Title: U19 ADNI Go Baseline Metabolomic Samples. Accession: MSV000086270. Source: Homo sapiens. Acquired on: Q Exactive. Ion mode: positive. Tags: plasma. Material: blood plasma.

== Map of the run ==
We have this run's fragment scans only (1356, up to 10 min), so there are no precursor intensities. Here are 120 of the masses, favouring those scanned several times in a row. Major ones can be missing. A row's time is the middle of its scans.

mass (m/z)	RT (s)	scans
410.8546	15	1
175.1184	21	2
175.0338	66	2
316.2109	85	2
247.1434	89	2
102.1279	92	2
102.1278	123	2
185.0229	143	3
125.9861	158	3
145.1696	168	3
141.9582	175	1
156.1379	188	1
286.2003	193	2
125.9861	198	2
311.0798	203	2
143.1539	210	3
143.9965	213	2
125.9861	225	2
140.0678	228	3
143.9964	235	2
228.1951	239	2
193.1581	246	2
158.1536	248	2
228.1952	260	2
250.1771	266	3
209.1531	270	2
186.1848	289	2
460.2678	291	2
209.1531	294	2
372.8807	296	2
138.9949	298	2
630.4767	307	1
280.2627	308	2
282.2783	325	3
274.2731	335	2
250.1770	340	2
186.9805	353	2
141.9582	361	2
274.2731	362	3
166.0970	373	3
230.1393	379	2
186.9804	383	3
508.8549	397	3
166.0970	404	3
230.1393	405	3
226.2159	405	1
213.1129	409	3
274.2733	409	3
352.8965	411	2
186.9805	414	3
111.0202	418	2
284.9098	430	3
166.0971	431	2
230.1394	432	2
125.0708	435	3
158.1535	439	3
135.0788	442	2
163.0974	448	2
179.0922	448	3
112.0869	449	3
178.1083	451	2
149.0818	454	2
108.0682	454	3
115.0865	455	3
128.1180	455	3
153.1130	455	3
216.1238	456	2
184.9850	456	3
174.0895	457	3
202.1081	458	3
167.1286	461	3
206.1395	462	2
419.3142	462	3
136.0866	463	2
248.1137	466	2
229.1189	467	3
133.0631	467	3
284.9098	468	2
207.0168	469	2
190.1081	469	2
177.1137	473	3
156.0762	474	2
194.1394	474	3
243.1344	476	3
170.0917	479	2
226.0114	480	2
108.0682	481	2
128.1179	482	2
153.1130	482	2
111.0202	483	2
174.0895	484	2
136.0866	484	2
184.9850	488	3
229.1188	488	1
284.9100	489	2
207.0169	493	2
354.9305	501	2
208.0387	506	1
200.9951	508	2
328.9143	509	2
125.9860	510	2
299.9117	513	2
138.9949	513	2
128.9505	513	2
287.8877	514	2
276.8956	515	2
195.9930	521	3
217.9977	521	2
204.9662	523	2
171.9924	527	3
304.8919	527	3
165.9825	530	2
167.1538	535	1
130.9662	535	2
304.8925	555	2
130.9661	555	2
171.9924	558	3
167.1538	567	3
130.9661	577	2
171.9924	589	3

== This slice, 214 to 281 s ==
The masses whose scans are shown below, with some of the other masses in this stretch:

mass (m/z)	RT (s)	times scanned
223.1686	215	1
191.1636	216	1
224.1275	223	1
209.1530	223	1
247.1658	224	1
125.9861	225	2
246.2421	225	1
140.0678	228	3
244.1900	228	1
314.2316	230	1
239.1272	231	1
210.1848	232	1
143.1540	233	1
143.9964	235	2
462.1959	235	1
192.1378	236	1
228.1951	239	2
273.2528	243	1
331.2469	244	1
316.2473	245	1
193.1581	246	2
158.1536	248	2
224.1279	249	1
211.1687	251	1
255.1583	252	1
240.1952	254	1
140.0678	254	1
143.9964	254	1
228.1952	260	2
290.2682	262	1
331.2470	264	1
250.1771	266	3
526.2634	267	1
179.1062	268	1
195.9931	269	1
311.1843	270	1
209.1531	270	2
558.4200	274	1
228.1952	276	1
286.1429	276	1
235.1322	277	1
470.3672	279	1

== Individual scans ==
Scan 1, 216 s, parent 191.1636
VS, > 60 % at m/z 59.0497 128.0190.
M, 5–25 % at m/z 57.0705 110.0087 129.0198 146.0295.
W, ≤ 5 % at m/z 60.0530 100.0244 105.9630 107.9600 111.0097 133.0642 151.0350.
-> C10H23O3+; most likely C10H22O3 as [M+H]+. No structure assigned. Confidence 0.92. Likely class: Organooxygen compounds.
Chance of each structure for C10H22O3 [M+H]+: 1-(1-butoxypropan-2-yloxy)propan-2-ol, CCCCOCC(C)OCC(C)O (27%); 2-(2-butoxypropoxy)propan-1-ol, CCCCOC(C)COC(C)CO (5%); 3-(3-butoxypropoxy)propan-1-ol, CCCCOCCCOCCCO (in silico) (3%); 1-(2-butoxypropoxy)propan-2-ol, CCCCOC(C)COCC(C)O (3%); something else (62%)
Peaks: m/z 57.0705 C4H9+; m/z 59.0497 C3H7O+

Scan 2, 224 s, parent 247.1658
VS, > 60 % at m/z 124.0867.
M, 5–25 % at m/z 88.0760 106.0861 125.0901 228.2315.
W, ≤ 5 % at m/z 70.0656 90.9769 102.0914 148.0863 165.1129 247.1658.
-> Ion formula C12H19N6+; adduct and structure open. Confidence 0.97.
Peaks: m/z 124.0867 C6H10N3+; m/z 247.1658 C12H19N6+ (precursor)

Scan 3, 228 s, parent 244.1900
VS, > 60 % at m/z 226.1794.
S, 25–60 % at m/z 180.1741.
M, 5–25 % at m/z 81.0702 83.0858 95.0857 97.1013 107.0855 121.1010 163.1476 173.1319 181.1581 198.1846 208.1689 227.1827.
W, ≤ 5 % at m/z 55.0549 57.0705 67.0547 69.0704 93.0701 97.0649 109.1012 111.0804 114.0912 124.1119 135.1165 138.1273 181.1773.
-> C13H26NO3+; most likely C13H25NO3 as [M+H]+. No structure assigned. Confidence 0.98. Likely class: Fatty Acyls.
Chance of each structure for C13H25NO3 [M+H]+: 13-amino-13-oxotridecanoic acid, NC(=O)CCCCCCCCCCCC(=O)O (in silico) (21%); something else (79%)
Peaks: m/z 81.0702 C6H9+; m/z 83.0858 C6H11+; m/z 95.0857 C7H11+; m/z 97.1013 C7H13+; m/z 107.0855 C8H11+; m/z 121.1010 C9H13+; m/z 163.1476 C12H19+; m/z 173.1319 C13H17+; m/z 180.1741 C12H22N+ loss of CH2O2 + H2O; m/z 181.1581 C12H21O+ loss of CH5NO2; m/z 198.1846 C12H24NO+ loss of CH2O2; m/z 208.1689 C13H22NO+ loss of 2 H2O; m/z 226.1794 C13H24NO2+ loss of H2O

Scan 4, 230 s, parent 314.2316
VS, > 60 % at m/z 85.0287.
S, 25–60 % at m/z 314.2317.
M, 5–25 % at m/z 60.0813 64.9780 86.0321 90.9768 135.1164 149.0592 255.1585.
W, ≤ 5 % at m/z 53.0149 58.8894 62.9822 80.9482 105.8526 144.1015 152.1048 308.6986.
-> Level 3: CAR 10:1 | C17H31NO4 | [M+H]+.
Peaks: m/z 60.0813 C3H10N+; m/z 85.0287 C4H5O2+; m/z 135.1164 C10H15+; m/z 144.1015 C7H14NO2+; m/z 149.0592 C9H9O2+; m/z 255.1585 C14H23O4+ loss of C3H9N; m/z 314.2317 C17H32NO4+ (precursor)

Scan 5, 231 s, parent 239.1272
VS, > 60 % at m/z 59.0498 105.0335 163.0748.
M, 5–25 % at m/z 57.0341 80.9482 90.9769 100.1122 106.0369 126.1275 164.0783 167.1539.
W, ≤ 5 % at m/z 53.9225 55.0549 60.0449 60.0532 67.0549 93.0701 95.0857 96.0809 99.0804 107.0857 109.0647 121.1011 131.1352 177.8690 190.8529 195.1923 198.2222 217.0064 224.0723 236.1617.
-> C13H19O4+; most likely C13H18O4 as [M+H]+. No structure assigned. Confidence 0.98. Likely class: Benzene and substituted derivatives.
Chance of each structure for C13H18O4 [M+H]+: 1-(1-hydroxypropan-2-yloxy)propan-2-yl benzoate, CC(CO)OCC(C)OC(=O)c1ccccc1 (5%); 3-(3-hydroxypropoxy)propyl benzoate, O=C(OCCCOCCCO)c1ccccc1 (4%); 1-(2-hydroxypropoxy)propan-2-yl benzoate, CC(O)COCC(C)OC(=O)c1ccccc1 (3%); something else (88%)
Peaks: m/z 57.0341 C3H5O+; m/z 59.0498 C3H7O+; m/z 95.0857 C7H11+; m/z 105.0335 C7H5O+; m/z 107.0857 C8H11+; m/z 121.1011 C9H13+; m/z 163.0748 C10H11O2+ loss of C3H8O2

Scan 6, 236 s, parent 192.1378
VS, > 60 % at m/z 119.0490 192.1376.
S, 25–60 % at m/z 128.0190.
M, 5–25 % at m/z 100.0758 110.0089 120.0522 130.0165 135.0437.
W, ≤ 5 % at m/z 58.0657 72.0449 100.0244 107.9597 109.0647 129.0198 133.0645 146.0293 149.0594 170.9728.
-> Ion formula C12H18NO+; adduct and structure open. Confidence 1.00.
Peaks: m/z 100.0758 C5H10NO+ loss of C7H8; m/z 119.0490 C8H7O+ loss of C4H11N; m/z 192.1376 C12H18NO+ (precursor)

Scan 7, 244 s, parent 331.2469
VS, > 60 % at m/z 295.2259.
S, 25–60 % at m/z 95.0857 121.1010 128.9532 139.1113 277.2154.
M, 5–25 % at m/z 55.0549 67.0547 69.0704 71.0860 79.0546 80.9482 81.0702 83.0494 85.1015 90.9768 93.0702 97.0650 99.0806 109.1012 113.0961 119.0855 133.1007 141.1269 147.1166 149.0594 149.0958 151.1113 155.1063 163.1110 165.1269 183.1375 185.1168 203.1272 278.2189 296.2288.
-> C18H35O5+; most likely C18H34O5 as [M+H]+. No structure assigned. Confidence 0.98.
Peaks: m/z 55.0549 C4H7+; m/z 67.0547 C5H7+; m/z 69.0704 C5H9+; m/z 71.0860 C5H11+; m/z 79.0546 C6H7+; m/z 81.0702 C6H9+; m/z 83.0494 C5H7O+; m/z 85.1015 C6H13+; m/z 93.0702 C7H9+; m/z 95.0857 C7H11+; m/z 97.0650 C6H9O+; m/z 99.0806 C6H11O+; m/z 109.1012 C8H13+; m/z 113.0961 C7H13O+; m/z 119.0855 C9H11+; m/z 121.1010 C9H13+; m/z 133.1007 C10H13+; m/z 139.1113 C9H15O+; m/z 141.1269 C9H17O+; m/z 147.1166 C11H15+; m/z 149.0594 C9H9O2+; m/z 149.0958 C10H13O+; m/z 151.1113 C10H15O+; m/z 155.1063 C9H15O2+; m/z 163.1110 C11H15O+; m/z 165.1269 C11H17O+; m/z 183.1375 C11H19O2+; m/z 185.1168 C10H17O3+; m/z 203.1272 C10H19O4+; m/z 277.2154 C18H29O2+ loss of 3 H2O; m/z 295.2259 C18H31O3+ loss of 2 H2O

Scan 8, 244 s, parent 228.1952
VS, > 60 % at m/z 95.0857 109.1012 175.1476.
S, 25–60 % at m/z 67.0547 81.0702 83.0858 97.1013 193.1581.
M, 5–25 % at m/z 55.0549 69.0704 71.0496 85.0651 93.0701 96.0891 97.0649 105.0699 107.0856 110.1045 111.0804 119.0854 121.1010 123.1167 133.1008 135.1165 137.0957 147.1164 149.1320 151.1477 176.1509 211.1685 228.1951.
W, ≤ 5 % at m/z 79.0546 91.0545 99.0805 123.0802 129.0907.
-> Ion formula C13H26NO2+; adduct and structure open. Confidence 1.00. Likely class: Fatty Acyls.
Peaks: m/z 55.0549 C4H7+; m/z 67.0547 C5H7+; m/z 69.0704 C5H9+; m/z 71.0496 C4H7O+; m/z 79.0546 C6H7+; m/z 81.0702 C6H9+; m/z 83.0858 C6H11+; m/z 85.0651 C5H9O+; m/z 91.0545 C7H7+; m/z 93.0701 C7H9+; m/z 95.0857 C7H11+; m/z 97.0649 C6H9O+; m/z 97.1013 C7H13+; m/z 99.0805 C6H11O+; m/z 105.0699 C8H9+; m/z 107.0856 C8H11+; m/z 109.1012 C8H13+; m/z 111.0804 C7H11O+; m/z 119.0854 C9H11+; m/z 121.1010 C9H13+; m/z 123.0802 C8H11O+; m/z 123.1167 C9H15+; m/z 133.1008 C10H13+; m/z 135.1165 C10H15+; m/z 147.1164 C11H15+; m/z 149.1320 C11H17+; m/z 151.1477 C11H19+ loss of C2H7NO2; m/z 175.1476 C13H19+ loss of 2 H2O + NH3; m/z 193.1581 C13H21O+ loss of H2O + NH3; m/z 211.1685 C13H23O2+ loss of NH3; m/z 228.1951 C13H26NO2+ (precursor)

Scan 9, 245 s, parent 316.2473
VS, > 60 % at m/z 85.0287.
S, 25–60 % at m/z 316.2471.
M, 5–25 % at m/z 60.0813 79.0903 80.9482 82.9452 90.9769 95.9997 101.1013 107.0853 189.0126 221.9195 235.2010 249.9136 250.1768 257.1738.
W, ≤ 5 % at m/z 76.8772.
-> Level 3: CAR 10:0 | C17H33NO4 | [M+H]+.
Peaks: m/z 60.0813 C3H10N+; m/z 85.0287 C4H5O2+; m/z 107.0853 C8H11+; m/z 257.1738 C14H25O4+ loss of C3H9N; m/z 316.2471 C17H34NO4+ (precursor)

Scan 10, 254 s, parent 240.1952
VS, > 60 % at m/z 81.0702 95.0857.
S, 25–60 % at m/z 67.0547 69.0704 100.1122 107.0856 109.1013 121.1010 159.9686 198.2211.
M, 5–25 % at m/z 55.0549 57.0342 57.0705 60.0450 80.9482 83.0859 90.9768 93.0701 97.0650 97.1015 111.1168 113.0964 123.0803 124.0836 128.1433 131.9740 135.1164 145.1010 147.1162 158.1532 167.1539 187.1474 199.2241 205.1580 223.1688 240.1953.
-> Ion formula C14H26NO2+; adduct and structure open. Confidence 0.99.
Peaks: m/z 55.0549 C4H7+; m/z 57.0342 C3H5O+; m/z 57.0705 C4H9+; m/z 67.0547 C5H7+; m/z 69.0704 C5H9+; m/z 81.0702 C6H9+; m/z 83.0859 C6H11+; m/z 93.0701 C7H9+; m/z 95.0857 C7H11+; m/z 97.0650 C6H9O+; m/z 97.1015 C7H13+; m/z 107.0856 C8H11+; m/z 109.1013 C8H13+; m/z 111.1168 C8H15+; m/z 113.0964 C7H13O+; m/z 121.1010 C9H13+; m/z 123.0803 C8H11O+; m/z 135.1164 C10H15+; m/z 145.1010 C11H13+; m/z 147.1162 C11H15+; m/z 158.1532 C9H20NO+ loss of C5H6O; m/z 187.1474 C14H19+ loss of 2 H2O + NH3; m/z 205.1580 C14H21O+ loss of H2O + NH3; m/z 223.1688 C14H23O2+ loss of NH3; m/z 240.1953 C14H26NO2+ (precursor)

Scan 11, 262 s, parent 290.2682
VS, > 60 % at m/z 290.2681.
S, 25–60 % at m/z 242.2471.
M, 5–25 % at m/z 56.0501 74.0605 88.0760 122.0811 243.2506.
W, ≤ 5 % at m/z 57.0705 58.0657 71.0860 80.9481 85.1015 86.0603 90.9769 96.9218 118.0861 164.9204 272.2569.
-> C16H36NO3+; most likely C16H35NO3 as [M+H]+. No structure assigned. Confidence 0.90.
Chance of each structure for C16H35NO3 [M+H]+: N,N-bis(2-hydroxyethyl)dodecan-1-amine oxide, CCCCCCCCCCCC[N+]([O-])(CCO)CCO (49%); something else (51%)
Peaks: m/z 56.0501 C3H6N+; m/z 57.0705 C4H9+; m/z 58.0657 C3H8N+; m/z 71.0860 C5H11+; m/z 74.0605 C3H8NO+; m/z 86.0603 C4H8NO+; m/z 88.0760 C4H10NO+; m/z 118.0861 C5H12NO2+; m/z 122.0811 C4H12NO3+; m/z 242.2471 C15H32NO+ loss of CH4O2; m/z 290.2681 C16H36NO3+ (precursor)

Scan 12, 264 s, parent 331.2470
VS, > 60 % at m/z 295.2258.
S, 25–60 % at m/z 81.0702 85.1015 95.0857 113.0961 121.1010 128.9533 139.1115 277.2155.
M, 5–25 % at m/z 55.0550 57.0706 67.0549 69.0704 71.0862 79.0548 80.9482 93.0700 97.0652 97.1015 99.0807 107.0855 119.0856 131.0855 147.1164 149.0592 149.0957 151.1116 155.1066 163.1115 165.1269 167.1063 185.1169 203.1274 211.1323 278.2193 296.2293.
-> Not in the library, but it fragments like FA 18:1;O2 offset by +15.9949 = +O. Ion C18H35O5+, neutral C18H34O5. Treat the relationship as a lead only.
Peaks: m/z 55.0550 C4H7+; m/z 57.0706 C4H9+; m/z 67.0549 C5H7+; m/z 69.0704 C5H9+; m/z 71.0862 C5H11+; m/z 79.0548 C6H7+; m/z 81.0702 C6H9+; m/z 85.1015 C6H13+; m/z 93.0700 C7H9+; m/z 95.0857 C7H11+; m/z 97.0652 C6H9O+; m/z 97.1015 C7H13+; m/z 99.0807 C6H11O+; m/z 107.0855 C8H11+; m/z 113.0961 C7H13O+; m/z 119.0856 C9H11+; m/z 121.1010 C9H13+; m/z 139.1115 C9H15O+; m/z 147.1164 C11H15+; m/z 149.0592 C9H9O2+; m/z 149.0957 C10H13O+; m/z 151.1116 C10H15O+; m/z 163.1115 C11H15O+; m/z 165.1269 C11H17O+; m/z 167.1063 C10H15O2+; m/z 203.1274 C10H19O4+; m/z 277.2155 C18H29O2+ loss of 3 H2O; m/z 295.2258 C18H31O3+ loss of 2 H2O

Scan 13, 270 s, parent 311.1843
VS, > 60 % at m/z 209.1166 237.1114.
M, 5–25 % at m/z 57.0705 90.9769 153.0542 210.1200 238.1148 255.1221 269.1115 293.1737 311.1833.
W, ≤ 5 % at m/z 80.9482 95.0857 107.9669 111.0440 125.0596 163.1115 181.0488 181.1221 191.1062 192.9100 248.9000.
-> Ion formula probably C17H27O5+. Confidence 0.83.
Peaks: m/z 57.0705 C4H9+; m/z 153.0542 C8H9O3+; m/z 181.0488 C9H9O4+; m/z 209.1166 C12H17O3+; m/z 237.1114 C13H17O4+ loss of C4H10O; m/z 255.1221 C13H19O5+ loss of C4H8; m/z 293.1737 C17H25O4+ loss of H2O; m/z 311.1833 C17H27O5+ (precursor)

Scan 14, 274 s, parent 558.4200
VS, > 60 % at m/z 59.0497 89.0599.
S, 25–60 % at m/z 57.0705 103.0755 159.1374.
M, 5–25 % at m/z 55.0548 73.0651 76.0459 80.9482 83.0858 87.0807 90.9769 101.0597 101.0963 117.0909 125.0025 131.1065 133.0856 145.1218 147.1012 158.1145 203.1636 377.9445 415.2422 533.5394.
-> C27H60NO10+; most likely C27H56O10 as [M+NH4]+. No structure assigned. Confidence 0.96. Likely class: Organooxygen compounds.
Peaks: m/z 55.0548 C4H7+; m/z 57.0705 C4H9+; m/z 59.0497 C3H7O+; m/z 73.0651 C4H9O+; m/z 83.0858 C6H11+; m/z 87.0807 C5H11O+; m/z 89.0599 C4H9O2+; m/z 101.0597 C5H9O2+; m/z 101.0963 C6H13O+; m/z 103.0755 C5H11O2+; m/z 117.0909 C6H13O2+; m/z 131.1065 C7H15O2+; m/z 133.0856 C6H13O3+; m/z 145.1218 C8H17O2+; m/z 147.1012 C7H15O3+; m/z 159.1374 C9H19O2+; m/z 203.1636 C11H23O3+

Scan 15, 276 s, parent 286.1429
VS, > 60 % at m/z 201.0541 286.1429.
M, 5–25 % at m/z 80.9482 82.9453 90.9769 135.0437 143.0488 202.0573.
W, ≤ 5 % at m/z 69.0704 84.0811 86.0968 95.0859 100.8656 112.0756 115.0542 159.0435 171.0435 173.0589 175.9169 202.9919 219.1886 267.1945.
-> C17H19NO3, [M+H]+: Piperine or an isomer (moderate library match). O=C(C=CC=Cc1ccc2c(c1)OCO2)N1CCCCC1. Compound class: Alkaloids and derivatives.
Peaks: m/z 69.0704 C5H9+; m/z 84.0811 C5H10N+; m/z 86.0968 C5H12N+; m/z 112.0756 C6H10NO+; m/z 115.0542 C9H7+; m/z 135.0437 C8H7O2+; m/z 143.0488 C10H7O+; m/z 159.0435 C10H7O2+; m/z 171.0435 C11H7O2+; m/z 173.0589 C11H9O2+; m/z 201.0541 C12H9O3+ loss of C5H11N; m/z 286.1429 C17H20NO3+ (precursor)

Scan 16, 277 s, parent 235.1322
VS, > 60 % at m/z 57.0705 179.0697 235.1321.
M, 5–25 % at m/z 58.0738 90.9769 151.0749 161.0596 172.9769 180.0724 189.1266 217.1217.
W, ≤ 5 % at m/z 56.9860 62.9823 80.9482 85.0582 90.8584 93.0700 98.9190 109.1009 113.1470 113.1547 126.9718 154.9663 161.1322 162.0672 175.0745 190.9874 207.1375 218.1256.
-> C14H19O3+; most likely C14H18O3 as [M+H]+. No structure assigned. Confidence 0.95.
Chance of each structure for C14H18O3 [M+H]+: 7-tert-butyl-5,8-dihydroxy-3,4-dihydro-2H-naphthalen-1-one, CC(C)(C)c1cc(O)c2c(c1O)C(=O)CCC2 (9%); 1-(3-acetyl-5-tert-butyl-2-hydroxyphenyl)ethanone, CC(=O)c1cc(C(C)(C)C)cc(C(C)=O)c1O (4%); CC(C)(C)c1cc(C(=O)O)c(O)c2c1CCC2 (4%); something else (83%)
Peaks: m/z 57.0705 C4H9+; m/z 151.0749 C9H11O2+ loss of C5H8O; m/z 161.0596 C10H9O2+ loss of C4H10O; m/z 179.0697 C10H11O3+ loss of C4H8; m/z 189.1266 C13H17O+ loss of CH2O2; m/z 217.1217 C14H17O2+ loss of H2O; m/z 235.1321 C14H19O3+ (precursor)

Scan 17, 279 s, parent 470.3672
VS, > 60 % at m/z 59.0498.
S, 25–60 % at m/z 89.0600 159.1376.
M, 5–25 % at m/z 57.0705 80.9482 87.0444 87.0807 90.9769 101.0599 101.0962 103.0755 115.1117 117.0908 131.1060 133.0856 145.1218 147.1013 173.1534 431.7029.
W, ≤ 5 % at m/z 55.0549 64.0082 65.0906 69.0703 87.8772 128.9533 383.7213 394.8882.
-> C23H52NO8+; most likely C23H48O8 as [M+NH4]+. No structure assigned. Confidence 0.97. Likely class: Organooxygen compounds.
Chance of each structure for C23H48O8 [M+NH4]+: CCCCOCCCOCCOCCOCCOCCOCCOCCOCCCC (in silico) (8%); CCCCCOCCOCCOCCOCCOCCOCCOCCOCCCC (4%); something else (88%)
Peaks: m/z 55.0549 C4H7+; m/z 57.0705 C4H9+; m/z 59.0498 C3H7O+; m/z 69.0703 C5H9+; m/z 87.0444 C4H7O2+; m/z 87.0807 C5H11O+; m/z 89.0600 C4H9O2+; m/z 101.0599 C5H9O2+; m/z 101.0962 C6H13O+; m/z 103.0755 C5H11O2+; m/z 115.1117 C7H15O+; m/z 117.0908 C6H13O2+; m/z 131.1060 C7H15O2+; m/z 133.0856 C6H13O3+; m/z 145.1218 C8H17O2+; m/z 147.1013 C7H15O3+; m/z 159.1376 C9H19O2+; m/z 173.1534 C10H21O2+

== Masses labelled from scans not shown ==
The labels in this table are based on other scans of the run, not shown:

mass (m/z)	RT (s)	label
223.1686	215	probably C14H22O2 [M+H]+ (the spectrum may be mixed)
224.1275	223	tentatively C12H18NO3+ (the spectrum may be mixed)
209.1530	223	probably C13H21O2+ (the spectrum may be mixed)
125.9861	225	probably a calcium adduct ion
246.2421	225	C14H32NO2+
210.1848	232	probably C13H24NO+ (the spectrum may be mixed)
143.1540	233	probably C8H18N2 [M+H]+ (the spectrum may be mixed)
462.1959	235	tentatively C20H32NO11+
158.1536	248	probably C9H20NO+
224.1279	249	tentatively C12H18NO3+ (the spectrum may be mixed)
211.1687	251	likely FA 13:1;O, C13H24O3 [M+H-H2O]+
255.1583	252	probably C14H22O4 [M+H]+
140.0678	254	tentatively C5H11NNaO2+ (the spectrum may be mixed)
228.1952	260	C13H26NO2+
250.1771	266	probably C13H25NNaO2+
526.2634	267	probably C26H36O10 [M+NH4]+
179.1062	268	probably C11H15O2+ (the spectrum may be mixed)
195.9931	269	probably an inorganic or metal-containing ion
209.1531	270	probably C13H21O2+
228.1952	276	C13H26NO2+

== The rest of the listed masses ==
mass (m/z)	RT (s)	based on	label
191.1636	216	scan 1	probably C10H22O3 [M+H]+
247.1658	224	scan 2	C12H19N6+
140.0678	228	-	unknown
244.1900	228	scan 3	probably C13H25NO3 [M+H]+
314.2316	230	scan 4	CAR 10:1, C17H31NO4 [M+H]+
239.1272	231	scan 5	probably C13H18O4 [M+H]+
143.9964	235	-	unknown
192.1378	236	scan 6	C12H18NO+
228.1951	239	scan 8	C13H26NO2+
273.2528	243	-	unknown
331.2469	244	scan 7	probably C18H34O5 [M+H]+
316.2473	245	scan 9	CAR 10:0, C17H33NO4 [M+H]+
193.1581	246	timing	probably [M+H-2H2O]+ of the molecule that gives 211.1687 (likely FA 13:1;O)
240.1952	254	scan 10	C14H26NO2+
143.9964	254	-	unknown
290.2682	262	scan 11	probably C16H35NO3 [M+H]+
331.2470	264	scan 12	C18H35O5+
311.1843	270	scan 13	tentatively C17H27O5+
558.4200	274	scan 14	probably C27H56O10 [M+NH4]+
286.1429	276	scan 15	tentatively Piperine or an isomer, C17H19NO3 [M+H]+
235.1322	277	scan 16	probably C14H18O3 [M+H]+
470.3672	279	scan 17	probably C23H48O8 [M+NH4]+

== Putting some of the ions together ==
- At 251 s, 2 masses probably come from one molecule, likely FA 13:1;O (C13H24O3): 211.1687 [M+H-H2O]+ and 193.1581 [M+H-2H2O]+.